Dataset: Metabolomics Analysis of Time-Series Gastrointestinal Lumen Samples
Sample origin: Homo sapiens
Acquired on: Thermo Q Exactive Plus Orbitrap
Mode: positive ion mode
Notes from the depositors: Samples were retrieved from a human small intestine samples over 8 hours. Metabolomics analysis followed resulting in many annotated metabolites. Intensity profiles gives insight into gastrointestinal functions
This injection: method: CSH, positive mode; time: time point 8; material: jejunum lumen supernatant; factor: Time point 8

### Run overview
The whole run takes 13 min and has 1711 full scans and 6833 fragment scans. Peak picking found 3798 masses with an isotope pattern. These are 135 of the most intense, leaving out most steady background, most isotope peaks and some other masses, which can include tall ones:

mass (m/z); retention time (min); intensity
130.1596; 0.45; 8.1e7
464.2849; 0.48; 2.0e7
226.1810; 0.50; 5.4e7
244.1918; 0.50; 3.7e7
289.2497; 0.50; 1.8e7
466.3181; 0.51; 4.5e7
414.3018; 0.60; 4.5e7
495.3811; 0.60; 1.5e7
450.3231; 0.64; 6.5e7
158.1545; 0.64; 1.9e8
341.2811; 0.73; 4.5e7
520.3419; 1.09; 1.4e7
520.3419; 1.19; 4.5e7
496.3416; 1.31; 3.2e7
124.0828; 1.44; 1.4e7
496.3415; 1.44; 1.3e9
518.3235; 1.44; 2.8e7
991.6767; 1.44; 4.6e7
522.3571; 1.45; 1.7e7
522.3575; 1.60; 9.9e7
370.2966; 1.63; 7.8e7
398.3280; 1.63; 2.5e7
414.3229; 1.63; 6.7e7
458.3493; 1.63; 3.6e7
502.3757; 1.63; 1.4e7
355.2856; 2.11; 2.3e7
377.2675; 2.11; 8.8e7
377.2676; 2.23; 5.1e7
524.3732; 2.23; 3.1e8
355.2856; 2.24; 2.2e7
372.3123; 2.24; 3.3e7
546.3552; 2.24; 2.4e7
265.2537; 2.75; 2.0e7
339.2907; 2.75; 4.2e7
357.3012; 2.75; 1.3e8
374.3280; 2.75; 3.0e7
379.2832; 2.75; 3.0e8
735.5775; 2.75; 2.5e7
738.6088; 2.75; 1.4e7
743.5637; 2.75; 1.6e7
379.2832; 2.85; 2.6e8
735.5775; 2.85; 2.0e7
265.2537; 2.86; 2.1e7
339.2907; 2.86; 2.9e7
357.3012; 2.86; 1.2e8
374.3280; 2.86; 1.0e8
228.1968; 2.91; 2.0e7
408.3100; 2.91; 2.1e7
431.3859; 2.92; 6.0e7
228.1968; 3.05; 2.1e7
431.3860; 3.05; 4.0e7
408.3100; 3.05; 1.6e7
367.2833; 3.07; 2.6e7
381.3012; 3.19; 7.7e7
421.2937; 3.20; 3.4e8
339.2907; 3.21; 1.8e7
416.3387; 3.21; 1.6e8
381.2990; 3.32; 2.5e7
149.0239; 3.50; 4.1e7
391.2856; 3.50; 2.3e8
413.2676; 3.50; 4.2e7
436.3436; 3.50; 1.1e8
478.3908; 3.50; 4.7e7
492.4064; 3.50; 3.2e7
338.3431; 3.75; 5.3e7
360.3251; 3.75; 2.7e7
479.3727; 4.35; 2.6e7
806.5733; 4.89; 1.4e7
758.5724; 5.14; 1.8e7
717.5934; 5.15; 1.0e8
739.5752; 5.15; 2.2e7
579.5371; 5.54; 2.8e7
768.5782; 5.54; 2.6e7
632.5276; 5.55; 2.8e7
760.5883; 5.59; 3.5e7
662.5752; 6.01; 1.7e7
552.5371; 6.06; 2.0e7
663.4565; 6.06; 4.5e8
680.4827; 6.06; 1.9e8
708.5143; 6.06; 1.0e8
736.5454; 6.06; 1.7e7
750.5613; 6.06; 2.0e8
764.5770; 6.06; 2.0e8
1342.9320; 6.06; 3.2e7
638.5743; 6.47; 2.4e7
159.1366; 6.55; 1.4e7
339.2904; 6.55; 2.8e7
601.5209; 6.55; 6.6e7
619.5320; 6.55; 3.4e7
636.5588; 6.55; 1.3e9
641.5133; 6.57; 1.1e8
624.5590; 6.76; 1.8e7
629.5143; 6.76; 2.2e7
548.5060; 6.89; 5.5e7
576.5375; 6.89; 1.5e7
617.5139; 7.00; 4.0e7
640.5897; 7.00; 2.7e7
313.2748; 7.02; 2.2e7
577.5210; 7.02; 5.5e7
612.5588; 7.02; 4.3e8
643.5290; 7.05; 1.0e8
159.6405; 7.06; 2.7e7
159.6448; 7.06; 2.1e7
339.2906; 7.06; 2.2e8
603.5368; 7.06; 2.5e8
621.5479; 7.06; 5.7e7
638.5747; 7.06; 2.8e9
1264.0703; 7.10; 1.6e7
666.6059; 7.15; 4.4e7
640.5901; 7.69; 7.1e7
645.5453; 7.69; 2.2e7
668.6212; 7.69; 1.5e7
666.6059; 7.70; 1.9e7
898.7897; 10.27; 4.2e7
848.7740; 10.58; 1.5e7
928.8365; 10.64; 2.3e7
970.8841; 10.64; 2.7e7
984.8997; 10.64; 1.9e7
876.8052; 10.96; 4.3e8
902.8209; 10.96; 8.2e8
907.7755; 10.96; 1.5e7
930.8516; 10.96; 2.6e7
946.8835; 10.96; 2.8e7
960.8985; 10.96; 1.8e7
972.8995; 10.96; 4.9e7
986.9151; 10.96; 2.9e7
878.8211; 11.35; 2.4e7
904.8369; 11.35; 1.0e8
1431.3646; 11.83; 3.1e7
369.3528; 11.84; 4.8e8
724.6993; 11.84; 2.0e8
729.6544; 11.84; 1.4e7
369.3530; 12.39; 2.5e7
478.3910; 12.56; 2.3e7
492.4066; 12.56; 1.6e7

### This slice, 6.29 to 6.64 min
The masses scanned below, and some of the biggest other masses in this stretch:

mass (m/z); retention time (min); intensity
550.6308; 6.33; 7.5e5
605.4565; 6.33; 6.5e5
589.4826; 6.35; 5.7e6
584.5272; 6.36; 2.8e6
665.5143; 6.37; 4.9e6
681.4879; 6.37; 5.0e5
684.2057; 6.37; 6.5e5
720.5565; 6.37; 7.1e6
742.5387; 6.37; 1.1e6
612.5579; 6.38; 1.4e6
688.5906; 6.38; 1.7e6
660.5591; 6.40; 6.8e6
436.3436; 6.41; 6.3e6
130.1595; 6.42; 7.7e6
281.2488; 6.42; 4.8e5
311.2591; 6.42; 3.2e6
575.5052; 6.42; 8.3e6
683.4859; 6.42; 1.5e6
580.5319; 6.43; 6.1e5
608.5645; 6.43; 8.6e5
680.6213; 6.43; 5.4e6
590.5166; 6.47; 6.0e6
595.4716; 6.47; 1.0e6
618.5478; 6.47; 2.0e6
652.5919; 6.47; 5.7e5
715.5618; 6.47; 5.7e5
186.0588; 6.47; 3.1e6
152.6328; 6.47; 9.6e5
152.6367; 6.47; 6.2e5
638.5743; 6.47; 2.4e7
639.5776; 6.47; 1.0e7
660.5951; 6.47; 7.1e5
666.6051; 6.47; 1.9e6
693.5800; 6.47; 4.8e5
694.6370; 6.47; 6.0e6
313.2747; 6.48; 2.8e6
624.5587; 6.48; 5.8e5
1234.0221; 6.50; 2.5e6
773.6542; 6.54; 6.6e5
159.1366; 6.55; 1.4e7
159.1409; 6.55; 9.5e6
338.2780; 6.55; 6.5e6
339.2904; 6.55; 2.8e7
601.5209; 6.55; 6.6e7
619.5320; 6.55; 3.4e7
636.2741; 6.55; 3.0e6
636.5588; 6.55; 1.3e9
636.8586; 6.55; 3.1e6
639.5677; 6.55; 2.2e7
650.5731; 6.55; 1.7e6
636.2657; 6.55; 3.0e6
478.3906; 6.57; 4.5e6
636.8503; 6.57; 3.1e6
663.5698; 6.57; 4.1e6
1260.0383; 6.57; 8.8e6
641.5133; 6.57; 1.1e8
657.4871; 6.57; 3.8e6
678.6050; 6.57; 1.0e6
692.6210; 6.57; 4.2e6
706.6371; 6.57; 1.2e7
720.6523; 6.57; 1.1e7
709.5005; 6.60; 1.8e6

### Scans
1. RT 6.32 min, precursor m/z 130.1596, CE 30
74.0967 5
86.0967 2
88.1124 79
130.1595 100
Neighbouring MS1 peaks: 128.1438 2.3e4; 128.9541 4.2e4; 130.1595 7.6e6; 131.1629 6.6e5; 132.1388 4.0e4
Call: Ion formula C8H20N+; adduct and structure open. Likely class: Organonitrogen compounds.
Annotated peaks: 74.0967 C4H12N+ (loss of C4H8) | 88.1124 C5H14N+ (loss of C3H6) | 130.1595 C8H20N+ precursor

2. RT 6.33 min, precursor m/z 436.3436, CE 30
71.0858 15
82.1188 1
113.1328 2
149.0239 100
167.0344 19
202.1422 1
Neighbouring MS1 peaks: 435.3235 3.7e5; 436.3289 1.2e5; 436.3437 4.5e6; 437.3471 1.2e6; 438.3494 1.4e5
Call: Likely formula C26H42O4 ([M+NH4]+, ion C26H46NO4+). Likely class: Benzene and substituted derivatives.
Ranked candidates for C26H42O4 [M+NH4]+: Dinonyl phthalate, CCCCCCCCCOC(=O)c1ccccc1C(=O)OCCCCCCCCC: 11% | Octyl decyl phthalate, CCCCCCCCCCOC(=O)c1ccccc1C(=O)OCCCCCCCC: 5% | 1-O-heptyl 2-O-undecyl benzene-1,2-dicarboxylate, CCCCCCCCCCCOC(=O)c1ccccc1C(=O)OCCCCCCC: 4% | bis(2-ethylheptyl) benzene-1,2-dicarboxylate, CCCCCC(CC)COC(=O)c1ccccc1C(=O)OCC(CC)CCCCC: 3% | something else: 77%
Annotated peaks: 71.0858 C5H11+ | 149.0239 C8H5O3+ | 167.0344 C8H7O4+

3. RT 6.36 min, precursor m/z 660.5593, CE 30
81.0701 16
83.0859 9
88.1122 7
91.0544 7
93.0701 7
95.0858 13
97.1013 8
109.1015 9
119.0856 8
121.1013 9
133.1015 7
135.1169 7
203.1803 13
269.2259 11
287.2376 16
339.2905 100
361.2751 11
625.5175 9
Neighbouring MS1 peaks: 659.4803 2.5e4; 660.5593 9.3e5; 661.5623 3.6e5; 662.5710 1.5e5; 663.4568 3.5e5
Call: Ion formula C41H74NO5+; adduct and structure open. Likely class: Glycerolipids.
Annotated peaks: 81.0701 C6H9+ | 83.0859 C6H11+ | 91.0544 C7H7+ | 93.0701 C7H9+ | 95.0858 C7H11+ | 97.1013 C7H13+ | 109.1015 C8H13+ | 119.0856 C9H11+ | 121.1013 C9H13+ | 133.1015 C10H13+ | 135.1169 C10H15+ | 203.1803 C15H23+ | 287.2376 C20H31O+ | 339.2905 C21H39O3+ | 361.2751 C23H37O3+

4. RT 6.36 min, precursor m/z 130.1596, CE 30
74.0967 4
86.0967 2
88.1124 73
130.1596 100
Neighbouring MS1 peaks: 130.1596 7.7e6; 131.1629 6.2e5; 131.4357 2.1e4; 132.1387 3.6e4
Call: Ion formula C8H20N+; adduct and structure open. Likely class: Organonitrogen compounds.
Annotated peaks: 74.0967 C4H12N+ (loss of C4H8) | 88.1124 C5H14N+ (loss of C3H6) | 130.1596 C8H20N+ precursor

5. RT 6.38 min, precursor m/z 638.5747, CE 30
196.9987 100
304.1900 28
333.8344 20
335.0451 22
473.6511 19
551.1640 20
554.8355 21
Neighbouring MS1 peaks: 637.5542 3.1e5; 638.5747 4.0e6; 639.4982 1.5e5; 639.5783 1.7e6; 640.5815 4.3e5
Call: Ion formula C39H76NO5+; adduct and structure open. This scan alone may not settle the call. Some main peaks are unassigned, so the spectrum may be mixed.

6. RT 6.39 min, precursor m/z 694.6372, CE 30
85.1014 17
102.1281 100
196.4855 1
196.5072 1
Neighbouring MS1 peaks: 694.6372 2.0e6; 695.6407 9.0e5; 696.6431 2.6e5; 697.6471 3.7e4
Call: Ion formula probably C43H84NO5+.
Annotated peaks: 85.1014 C6H13+

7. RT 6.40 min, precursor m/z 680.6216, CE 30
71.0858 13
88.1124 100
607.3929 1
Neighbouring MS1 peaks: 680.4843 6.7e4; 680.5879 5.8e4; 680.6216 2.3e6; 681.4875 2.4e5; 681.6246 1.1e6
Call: Ion formula probably C42H82NO5+.
Annotated peaks: 71.0858 C5H11+ | 88.1124 C5H14N+

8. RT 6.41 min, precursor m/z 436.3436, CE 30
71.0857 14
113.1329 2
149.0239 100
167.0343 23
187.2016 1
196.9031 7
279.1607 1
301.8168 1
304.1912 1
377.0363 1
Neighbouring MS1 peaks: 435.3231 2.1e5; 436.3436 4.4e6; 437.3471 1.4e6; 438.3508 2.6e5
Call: Likely formula C26H42O4 ([M+NH4]+, ion C26H46NO4+). Likely class: Benzene and substituted derivatives.
Ranked candidates for C26H42O4 [M+NH4]+: Dinonyl phthalate, CCCCCCCCCOC(=O)c1ccccc1C(=O)OCCCCCCCCC: 11% | Octyl decyl phthalate, CCCCCCCCCCOC(=O)c1ccccc1C(=O)OCCCCCCCC: 5% | 1-O-heptyl 2-O-undecyl benzene-1,2-dicarboxylate, CCCCCCCCCCCOC(=O)c1ccccc1C(=O)OCCCCCCC: 4% | bis(2-ethylheptyl) benzene-1,2-dicarboxylate, CCCCCC(CC)COC(=O)c1ccccc1C(=O)OCC(CC)CCCCC: 3% | something else: 77%
Annotated peaks: 71.0857 C5H11+ | 149.0239 C8H5O3+ | 167.0343 C8H7O4+

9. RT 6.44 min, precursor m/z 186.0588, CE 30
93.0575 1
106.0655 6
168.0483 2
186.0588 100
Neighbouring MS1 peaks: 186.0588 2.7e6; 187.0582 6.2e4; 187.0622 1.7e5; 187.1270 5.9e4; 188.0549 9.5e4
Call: Ion formula probably C8H12NO2S+. This spectrum alone may not be enough to confirm it.
Annotated peaks: 93.0575 C6H7N+• | 106.0655 C7H8N+ (loss of CH4O2S) | 168.0483 C8H10NOS+ (loss of H2O) | 186.0588 C8H12NO2S+ precursor

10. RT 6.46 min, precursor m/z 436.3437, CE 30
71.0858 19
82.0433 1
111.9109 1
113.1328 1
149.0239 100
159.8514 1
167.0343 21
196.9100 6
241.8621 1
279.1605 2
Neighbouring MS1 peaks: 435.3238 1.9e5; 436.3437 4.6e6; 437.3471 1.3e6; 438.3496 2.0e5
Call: Likely formula C26H42O4 ([M+NH4]+, ion C26H46NO4+). Likely class: Benzene and substituted derivatives.
Ranked candidates for C26H42O4 [M+NH4]+: Dinonyl phthalate, CCCCCCCCCOC(=O)c1ccccc1C(=O)OCCCCCCCCC: 11% | Octyl decyl phthalate, CCCCCCCCCCOC(=O)c1ccccc1C(=O)OCCCCCCCC: 5% | 1-O-heptyl 2-O-undecyl benzene-1,2-dicarboxylate, CCCCCCCCCCCOC(=O)c1ccccc1C(=O)OCCCCCCC: 4% | bis(2-ethylheptyl) benzene-1,2-dicarboxylate, CCCCCC(CC)COC(=O)c1ccccc1C(=O)OCC(CC)CCCCC: 3% | something else: 77%
Annotated peaks: 71.0858 C5H11+ | 149.0239 C8H5O3+ | 167.0343 C8H7O4+

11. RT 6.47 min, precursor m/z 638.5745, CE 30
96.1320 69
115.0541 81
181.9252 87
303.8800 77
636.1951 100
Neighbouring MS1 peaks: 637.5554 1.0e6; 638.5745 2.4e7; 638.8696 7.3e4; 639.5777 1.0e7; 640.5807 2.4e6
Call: Ion formula C39H76NO5+; adduct and structure open. This scan alone may not settle the call. Some main peaks are unassigned, so the spectrum may be mixed.

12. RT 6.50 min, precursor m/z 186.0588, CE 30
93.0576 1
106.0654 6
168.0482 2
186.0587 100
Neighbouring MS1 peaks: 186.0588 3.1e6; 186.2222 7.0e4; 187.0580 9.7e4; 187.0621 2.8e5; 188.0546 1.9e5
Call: Ion formula probably C8H12NO2S+. This spectrum alone may not be enough to confirm it.
Annotated peaks: 93.0576 C6H7N+• | 106.0654 C7H8N+ (loss of CH4O2S) | 168.0482 C8H10NOS+ (loss of H2O) | 186.0587 C8H12NO2S+ precursor

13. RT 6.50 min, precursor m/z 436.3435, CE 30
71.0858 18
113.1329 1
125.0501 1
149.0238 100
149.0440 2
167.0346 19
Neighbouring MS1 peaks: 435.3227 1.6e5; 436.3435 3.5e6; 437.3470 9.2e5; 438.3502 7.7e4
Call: Likely formula C26H42O4 ([M+NH4]+, ion C26H46NO4+). Likely class: Benzene and substituted derivatives.
Ranked candidates for C26H42O4 [M+NH4]+: Dinonyl phthalate, CCCCCCCCCOC(=O)c1ccccc1C(=O)OCCCCCCCCC: 11% | Octyl decyl phthalate, CCCCCCCCCCOC(=O)c1ccccc1C(=O)OCCCCCCCC: 5% | 1-O-heptyl 2-O-undecyl benzene-1,2-dicarboxylate, CCCCCCCCCCCOC(=O)c1ccccc1C(=O)OCCCCCCC: 4% | bis(2-ethylheptyl) benzene-1,2-dicarboxylate, CCCCCC(CC)COC(=O)c1ccccc1C(=O)OCC(CC)CCCCC: 3% | something else: 77%
Annotated peaks: 71.0858 C5H11+ | 149.0238 C8H5O3+ | 167.0346 C8H7O4+

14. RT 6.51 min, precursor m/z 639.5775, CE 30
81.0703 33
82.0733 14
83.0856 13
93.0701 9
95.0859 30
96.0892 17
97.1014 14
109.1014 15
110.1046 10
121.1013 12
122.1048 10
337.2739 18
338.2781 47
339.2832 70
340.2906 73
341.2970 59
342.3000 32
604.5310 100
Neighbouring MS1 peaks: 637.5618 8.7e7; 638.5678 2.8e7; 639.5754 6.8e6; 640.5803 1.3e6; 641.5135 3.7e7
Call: Ion formula C39H76NO5+; adduct and structure open. The selected precursor is its M+1 isotope peak.

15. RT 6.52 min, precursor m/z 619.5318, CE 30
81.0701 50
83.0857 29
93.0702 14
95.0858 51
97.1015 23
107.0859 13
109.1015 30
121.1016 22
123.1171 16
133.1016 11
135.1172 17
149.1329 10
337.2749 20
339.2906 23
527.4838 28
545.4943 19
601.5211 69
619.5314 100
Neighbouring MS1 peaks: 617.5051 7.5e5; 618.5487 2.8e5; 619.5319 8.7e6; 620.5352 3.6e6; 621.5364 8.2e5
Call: Likely formula C39H70O5 ([M+H]+, ion C39H71O5+).
Annotated peaks: 81.0701 C6H9+ | 83.0857 C6H11+ | 93.0702 C7H9+ | 95.0858 C7H11+ | 97.1015 C7H13+ | 107.0859 C8H11+ | 109.1015 C8H13+ | 121.1016 C9H13+ | 123.1171 C9H15+ | 133.1016 C10H13+ | 135.1172 C10H15+ | 149.1329 C11H17+ | 337.2749 C21H37O3+ | 339.2906 C21H39O3+ | 527.4838 C36H63O2+ (loss of C3H8O3) | 545.4943 C36H65O3+ (loss of C3H6O2) | 601.5211 C39H69O4+ (loss of H2O) | 619.5314 C39H71O5+ precursor

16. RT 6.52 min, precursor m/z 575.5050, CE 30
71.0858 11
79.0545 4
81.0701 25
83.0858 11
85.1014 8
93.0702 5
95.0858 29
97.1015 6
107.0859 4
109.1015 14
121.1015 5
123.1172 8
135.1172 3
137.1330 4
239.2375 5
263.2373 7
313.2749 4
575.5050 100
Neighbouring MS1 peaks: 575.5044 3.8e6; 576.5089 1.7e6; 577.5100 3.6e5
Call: Likely formula C37H68O5 ([M+H-H2O]+, ion C37H67O4+). Likely class: Glycerolipids.
Annotated peaks: 71.0858 C5H11+ | 79.0545 C6H7+ | 81.0701 C6H9+ | 83.0858 C6H11+ | 85.1014 C6H13+ | 93.0702 C7H9+ | 95.0858 C7H11+ | 97.1015 C7H13+ | 107.0859 C8H11+ | 109.1015 C8H13+ | 121.1015 C9H13+ | 123.1172 C9H15+ | 135.1172 C10H15+ | 137.1330 C10H17+ | 239.2375 C16H31O+ | 263.2373 C18H31O+ | 313.2749 C19H37O3+ | 575.5050 C37H67O4+ precursor

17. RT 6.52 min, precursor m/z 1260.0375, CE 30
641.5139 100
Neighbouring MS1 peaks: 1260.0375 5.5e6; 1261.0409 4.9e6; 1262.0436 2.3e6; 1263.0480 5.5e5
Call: Appears at about the same time as scan 15, and the two masses fit one molecule, C39H70O5, as [M+H]+ there and [2M+Na]+ here. The ion is then C78H140NaO10+.

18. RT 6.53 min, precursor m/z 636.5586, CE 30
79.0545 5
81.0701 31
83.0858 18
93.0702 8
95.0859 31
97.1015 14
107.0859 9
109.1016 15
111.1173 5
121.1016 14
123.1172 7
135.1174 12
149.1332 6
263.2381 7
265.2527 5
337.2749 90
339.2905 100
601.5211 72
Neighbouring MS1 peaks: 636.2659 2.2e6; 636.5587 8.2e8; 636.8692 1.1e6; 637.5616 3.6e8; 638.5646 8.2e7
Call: Comes out with scan 15, and together they fit one molecule, C39H70O5, as [M+H]+ there and [M+NH4]+ here. Fragments are those of a diacylglycerol. Mass fits DG 18:1_18:2, C39H70O5, as [M+NH4]+.
Annotated peaks: 79.0545 C6H7+ | 81.0701 C6H9+ | 83.0858 C6H11+ | 93.0702 C7H9+ | 95.0859 C7H11+ | 97.1015 C7H13+ | 107.0859 C8H11+ | 109.1016 C8H13+ | 111.1173 C8H15+ | 121.1016 C9H13+ | 123.1172 C9H15+ | 135.1174 C10H15+ | 149.1332 C11H17+ | 263.2381 C18H31O+ | 265.2527 C18H33O+ | 337.2749 C21H37O3+ | 339.2905 C21H39O3+ | 601.5211 C39H69O4+ (loss of H2O + NH3)

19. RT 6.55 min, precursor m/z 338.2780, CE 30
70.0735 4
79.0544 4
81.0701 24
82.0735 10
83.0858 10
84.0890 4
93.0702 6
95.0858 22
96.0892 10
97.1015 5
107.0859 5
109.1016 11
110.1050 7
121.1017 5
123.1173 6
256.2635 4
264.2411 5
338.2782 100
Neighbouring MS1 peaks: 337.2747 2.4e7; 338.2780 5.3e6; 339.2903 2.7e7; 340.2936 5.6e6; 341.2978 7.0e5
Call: A weak lead: MG 18:2, C21H38O4, [M+H-H2O]+. The selected precursor is its M+1 isotope peak.

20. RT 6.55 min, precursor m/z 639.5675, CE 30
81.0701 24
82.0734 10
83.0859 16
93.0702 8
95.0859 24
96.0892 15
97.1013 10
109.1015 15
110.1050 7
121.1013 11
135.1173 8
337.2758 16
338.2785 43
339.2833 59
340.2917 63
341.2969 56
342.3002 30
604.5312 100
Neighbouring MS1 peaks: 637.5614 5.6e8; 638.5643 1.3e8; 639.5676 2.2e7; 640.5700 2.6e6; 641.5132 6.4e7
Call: Mass differences fit H2O + NH3 to 604.5312. Fragments with one fitting formula: 135.1173 C10H15+, 121.1013 C9H13+, 109.1015 C8H13+, 97.1013 C7H13+, 95.0859 C7H11+, 93.0702 C7H9+, 83.0859 C6H11+, 81.0701 C6H9+.

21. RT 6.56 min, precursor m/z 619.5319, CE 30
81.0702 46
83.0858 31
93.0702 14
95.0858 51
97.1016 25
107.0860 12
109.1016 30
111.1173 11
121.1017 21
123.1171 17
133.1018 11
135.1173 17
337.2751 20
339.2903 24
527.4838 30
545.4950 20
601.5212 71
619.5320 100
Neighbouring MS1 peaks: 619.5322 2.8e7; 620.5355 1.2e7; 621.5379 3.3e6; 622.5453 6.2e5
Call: Appears at about the same time as scan 18, and the two masses fit one molecule, C39H70O5, as [M+NH4]+ there and [M+H]+ here. So this ion is probably C39H71O5+.
Annotated peaks: 81.0702 C6H9+ | 83.0858 C6H11+ | 93.0702 C7H9+ | 95.0858 C7H11+ | 97.1016 C7H13+ | 107.0860 C8H11+ | 109.1016 C8H13+ | 111.1173 C8H15+ | 121.1017 C9H13+ | 123.1171 C9H15+ | 133.1018 C10H13+ | 135.1173 C10H15+ | 337.2751 C21H37O3+ | 339.2903 C21H39O3+ | 527.4838 C36H63O2+ (loss of C3H8O3) | 545.4950 C36H65O3+ (loss of C3H6O2) | 601.5212 C39H69O4+ (loss of H2O) | 619.5320 C39H71O5+ precursor

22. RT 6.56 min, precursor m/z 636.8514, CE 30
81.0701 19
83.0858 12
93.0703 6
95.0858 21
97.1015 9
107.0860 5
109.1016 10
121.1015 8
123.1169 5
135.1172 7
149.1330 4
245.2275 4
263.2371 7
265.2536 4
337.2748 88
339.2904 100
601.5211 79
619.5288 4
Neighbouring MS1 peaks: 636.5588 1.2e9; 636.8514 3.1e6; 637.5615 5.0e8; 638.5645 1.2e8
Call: Fragments with one fitting formula: 135.1172 C10H15+, 121.1015 C9H13+, 109.1016 C8H13+, 97.1015 C7H13+, 95.0858 C7H11+, 93.0703 C7H9+, 83.0858 C6H11+, 81.0701 C6H9+. The spectrum may be mixed.

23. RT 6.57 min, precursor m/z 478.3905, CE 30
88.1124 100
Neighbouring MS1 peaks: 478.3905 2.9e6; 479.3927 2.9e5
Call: Ion formula C29H52NO4+; adduct and structure open. Likely class: Steroids and steroid derivatives. This scan alone may not settle the call.
Annotated peaks: 88.1124 C5H14N+

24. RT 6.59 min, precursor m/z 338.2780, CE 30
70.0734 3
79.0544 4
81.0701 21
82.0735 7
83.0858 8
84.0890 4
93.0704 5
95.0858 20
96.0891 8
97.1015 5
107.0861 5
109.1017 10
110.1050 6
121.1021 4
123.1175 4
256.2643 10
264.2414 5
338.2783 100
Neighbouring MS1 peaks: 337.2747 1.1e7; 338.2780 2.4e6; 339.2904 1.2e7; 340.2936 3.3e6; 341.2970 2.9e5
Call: A weak lead: MG 18:2, C21H38O4, [M+H-H2O]+. The selected precursor is its M+1 isotope peak.

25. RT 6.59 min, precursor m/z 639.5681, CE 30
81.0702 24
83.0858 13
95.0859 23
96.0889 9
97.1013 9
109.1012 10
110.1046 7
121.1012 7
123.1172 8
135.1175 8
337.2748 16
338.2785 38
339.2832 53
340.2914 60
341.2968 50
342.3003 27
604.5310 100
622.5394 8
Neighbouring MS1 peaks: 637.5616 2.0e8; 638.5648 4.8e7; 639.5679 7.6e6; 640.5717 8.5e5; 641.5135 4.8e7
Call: Mass differences fit H2O + NH3 to 604.5310. Fragments with one fitting formula: 135.1175 C10H15+, 123.1172 C9H15+, 121.1012 C9H13+, 109.1012 C8H13+, 97.1013 C7H13+, 95.0859 C7H11+, 83.0858 C6H11+, 81.0702 C6H9+.

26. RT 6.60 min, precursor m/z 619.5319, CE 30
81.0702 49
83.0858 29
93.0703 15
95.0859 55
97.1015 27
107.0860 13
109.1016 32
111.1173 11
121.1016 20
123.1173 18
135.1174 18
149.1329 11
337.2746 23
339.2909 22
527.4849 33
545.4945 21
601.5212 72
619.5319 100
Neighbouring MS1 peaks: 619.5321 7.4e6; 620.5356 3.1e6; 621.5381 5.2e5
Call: Appears at about the same time as scan 18, and together they fit one molecule, C39H70O5, as [M+NH4]+ there and [M+H]+ here. The ion is then C39H71O5+.
Annotated peaks: 81.0702 C6H9+ | 83.0858 C6H11+ | 93.0703 C7H9+ | 95.0859 C7H11+ | 97.1015 C7H13+ | 107.0860 C8H11+ | 109.1016 C8H13+ | 111.1173 C8H15+ | 121.1016 C9H13+ | 123.1173 C9H15+ | 135.1174 C10H15+ | 149.1329 C11H17+ | 337.2746 C21H37O3+ | 339.2909 C21H39O3+ | 527.4849 C36H63O2+ (loss of C3H8O3) | 545.4945 C36H65O3+ (loss of C3H6O2) | 601.5212 C39H69O4+ (loss of H2O) | 619.5319 C39H71O5+ precursor

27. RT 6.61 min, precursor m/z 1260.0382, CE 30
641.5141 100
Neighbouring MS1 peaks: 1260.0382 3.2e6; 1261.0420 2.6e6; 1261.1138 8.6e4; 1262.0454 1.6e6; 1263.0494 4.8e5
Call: Elutes with scan 18, and the two masses fit one molecule, C39H70O5, as [M+NH4]+ there and [2M+Na]+ here. So this ion is probably C78H140NaO10+.

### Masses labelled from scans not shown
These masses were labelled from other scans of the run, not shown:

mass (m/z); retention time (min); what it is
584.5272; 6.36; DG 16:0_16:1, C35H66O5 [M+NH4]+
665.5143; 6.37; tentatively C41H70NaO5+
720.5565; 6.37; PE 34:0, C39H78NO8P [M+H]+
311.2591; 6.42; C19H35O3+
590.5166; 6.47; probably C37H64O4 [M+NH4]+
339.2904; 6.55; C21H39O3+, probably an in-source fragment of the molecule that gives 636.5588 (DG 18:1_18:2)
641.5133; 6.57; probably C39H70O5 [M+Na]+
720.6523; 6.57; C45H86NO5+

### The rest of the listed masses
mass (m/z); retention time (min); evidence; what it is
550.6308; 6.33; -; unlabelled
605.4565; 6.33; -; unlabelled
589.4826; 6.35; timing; probably [M+Na]+ of the molecule that gives 584.5272 (DG 16:0_16:1)
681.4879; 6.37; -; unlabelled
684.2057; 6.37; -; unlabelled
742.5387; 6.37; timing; probably [M+Na]+ of the molecule that gives 720.5565 (PE 34:0)
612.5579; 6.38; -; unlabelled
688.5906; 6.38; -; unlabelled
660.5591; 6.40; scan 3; C41H74NO5+
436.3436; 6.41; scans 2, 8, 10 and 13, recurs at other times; probably C26H42O4 [M+NH4]+ (perhaps background, or a peak's tail)
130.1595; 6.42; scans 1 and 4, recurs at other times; C8H20N+ (perhaps background, or a peak's tail)
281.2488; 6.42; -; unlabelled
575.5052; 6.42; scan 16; probably C37H68O5 [M+H-H2O]+
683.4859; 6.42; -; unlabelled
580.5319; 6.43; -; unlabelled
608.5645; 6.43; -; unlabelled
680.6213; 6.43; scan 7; tentatively C42H82NO5+
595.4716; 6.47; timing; probably [M+Na]+ of the molecule that gives 590.5166 (C37H64O4)
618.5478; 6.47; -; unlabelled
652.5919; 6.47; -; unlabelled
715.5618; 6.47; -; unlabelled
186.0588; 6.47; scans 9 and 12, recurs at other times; tentatively C8H12NO2S+ (perhaps background, or a peak's tail)
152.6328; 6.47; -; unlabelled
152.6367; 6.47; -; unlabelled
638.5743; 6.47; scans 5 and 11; probably C39H76NO5+ (the spectrum may be mixed)
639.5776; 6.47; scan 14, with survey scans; probably an isotope peak of 638.5743
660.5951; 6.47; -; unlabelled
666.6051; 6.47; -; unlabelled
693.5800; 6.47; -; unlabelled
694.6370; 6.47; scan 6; tentatively C43H84NO5+
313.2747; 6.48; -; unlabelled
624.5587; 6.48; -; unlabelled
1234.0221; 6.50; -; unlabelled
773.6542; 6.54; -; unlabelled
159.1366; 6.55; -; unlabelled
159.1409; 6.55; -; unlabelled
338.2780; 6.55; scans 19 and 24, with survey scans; probably an isotope peak of 337.2747
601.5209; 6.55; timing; probably [M+H-H2O]+ of the molecule that gives 636.5588 (DG 18:1_18:2)
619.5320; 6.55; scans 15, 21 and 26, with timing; probably [M+H]+ of the molecule that gives 636.5588 (DG 18:1_18:2)
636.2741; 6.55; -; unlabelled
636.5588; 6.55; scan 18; DG 18:1_18:2, C39H70O5 [M+NH4]+
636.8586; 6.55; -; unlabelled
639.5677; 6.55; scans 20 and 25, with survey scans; probably an isotope peak of 636.5588
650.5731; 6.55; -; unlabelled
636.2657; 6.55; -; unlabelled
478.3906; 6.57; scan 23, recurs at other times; probably C29H52NO4+ (perhaps background, or a peak's tail)
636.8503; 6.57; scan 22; unlabelled
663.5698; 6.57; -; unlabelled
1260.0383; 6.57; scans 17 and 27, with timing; probably [2M+Na]+ of the molecule that gives 636.5588 (DG 18:1_18:2)
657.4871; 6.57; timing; probably [M+K]+ of the molecule that gives 641.5133 (C39H70O5)
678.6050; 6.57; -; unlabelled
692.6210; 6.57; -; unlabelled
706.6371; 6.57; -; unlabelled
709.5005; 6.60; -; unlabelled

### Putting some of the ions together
- At 6.36 min, 2 masses probably come from one molecule, DG 16:0_16:1 (C35H66O5): 584.5272 [M+NH4]+ and 589.4826 [M+Na]+.
- At 6.37 min, 2 masses probably come from one molecule, PE 34:0 (C39H78NO8P): 720.5565 [M+H]+ and 742.5387 [M+Na]+.
- At 6.47 min, 2 masses probably come from one molecule, C37H64O4: 590.5166 [M+NH4]+ and 595.4716 [M+Na]+.
- At 6.55 min, 5 masses probably come from one molecule, DG 18:1_18:2 (C39H70O5): 636.5588 [M+NH4]+, 619.5320 [M+H]+, 601.5209 [M+H-H2O]+, 1260.0383 [2M+Na]+ and 339.2904 fragment.
- At 6.57 min, 2 masses probably come from one molecule, C39H70O5: 641.5133 [M+Na]+ and 657.4871 [M+K]+.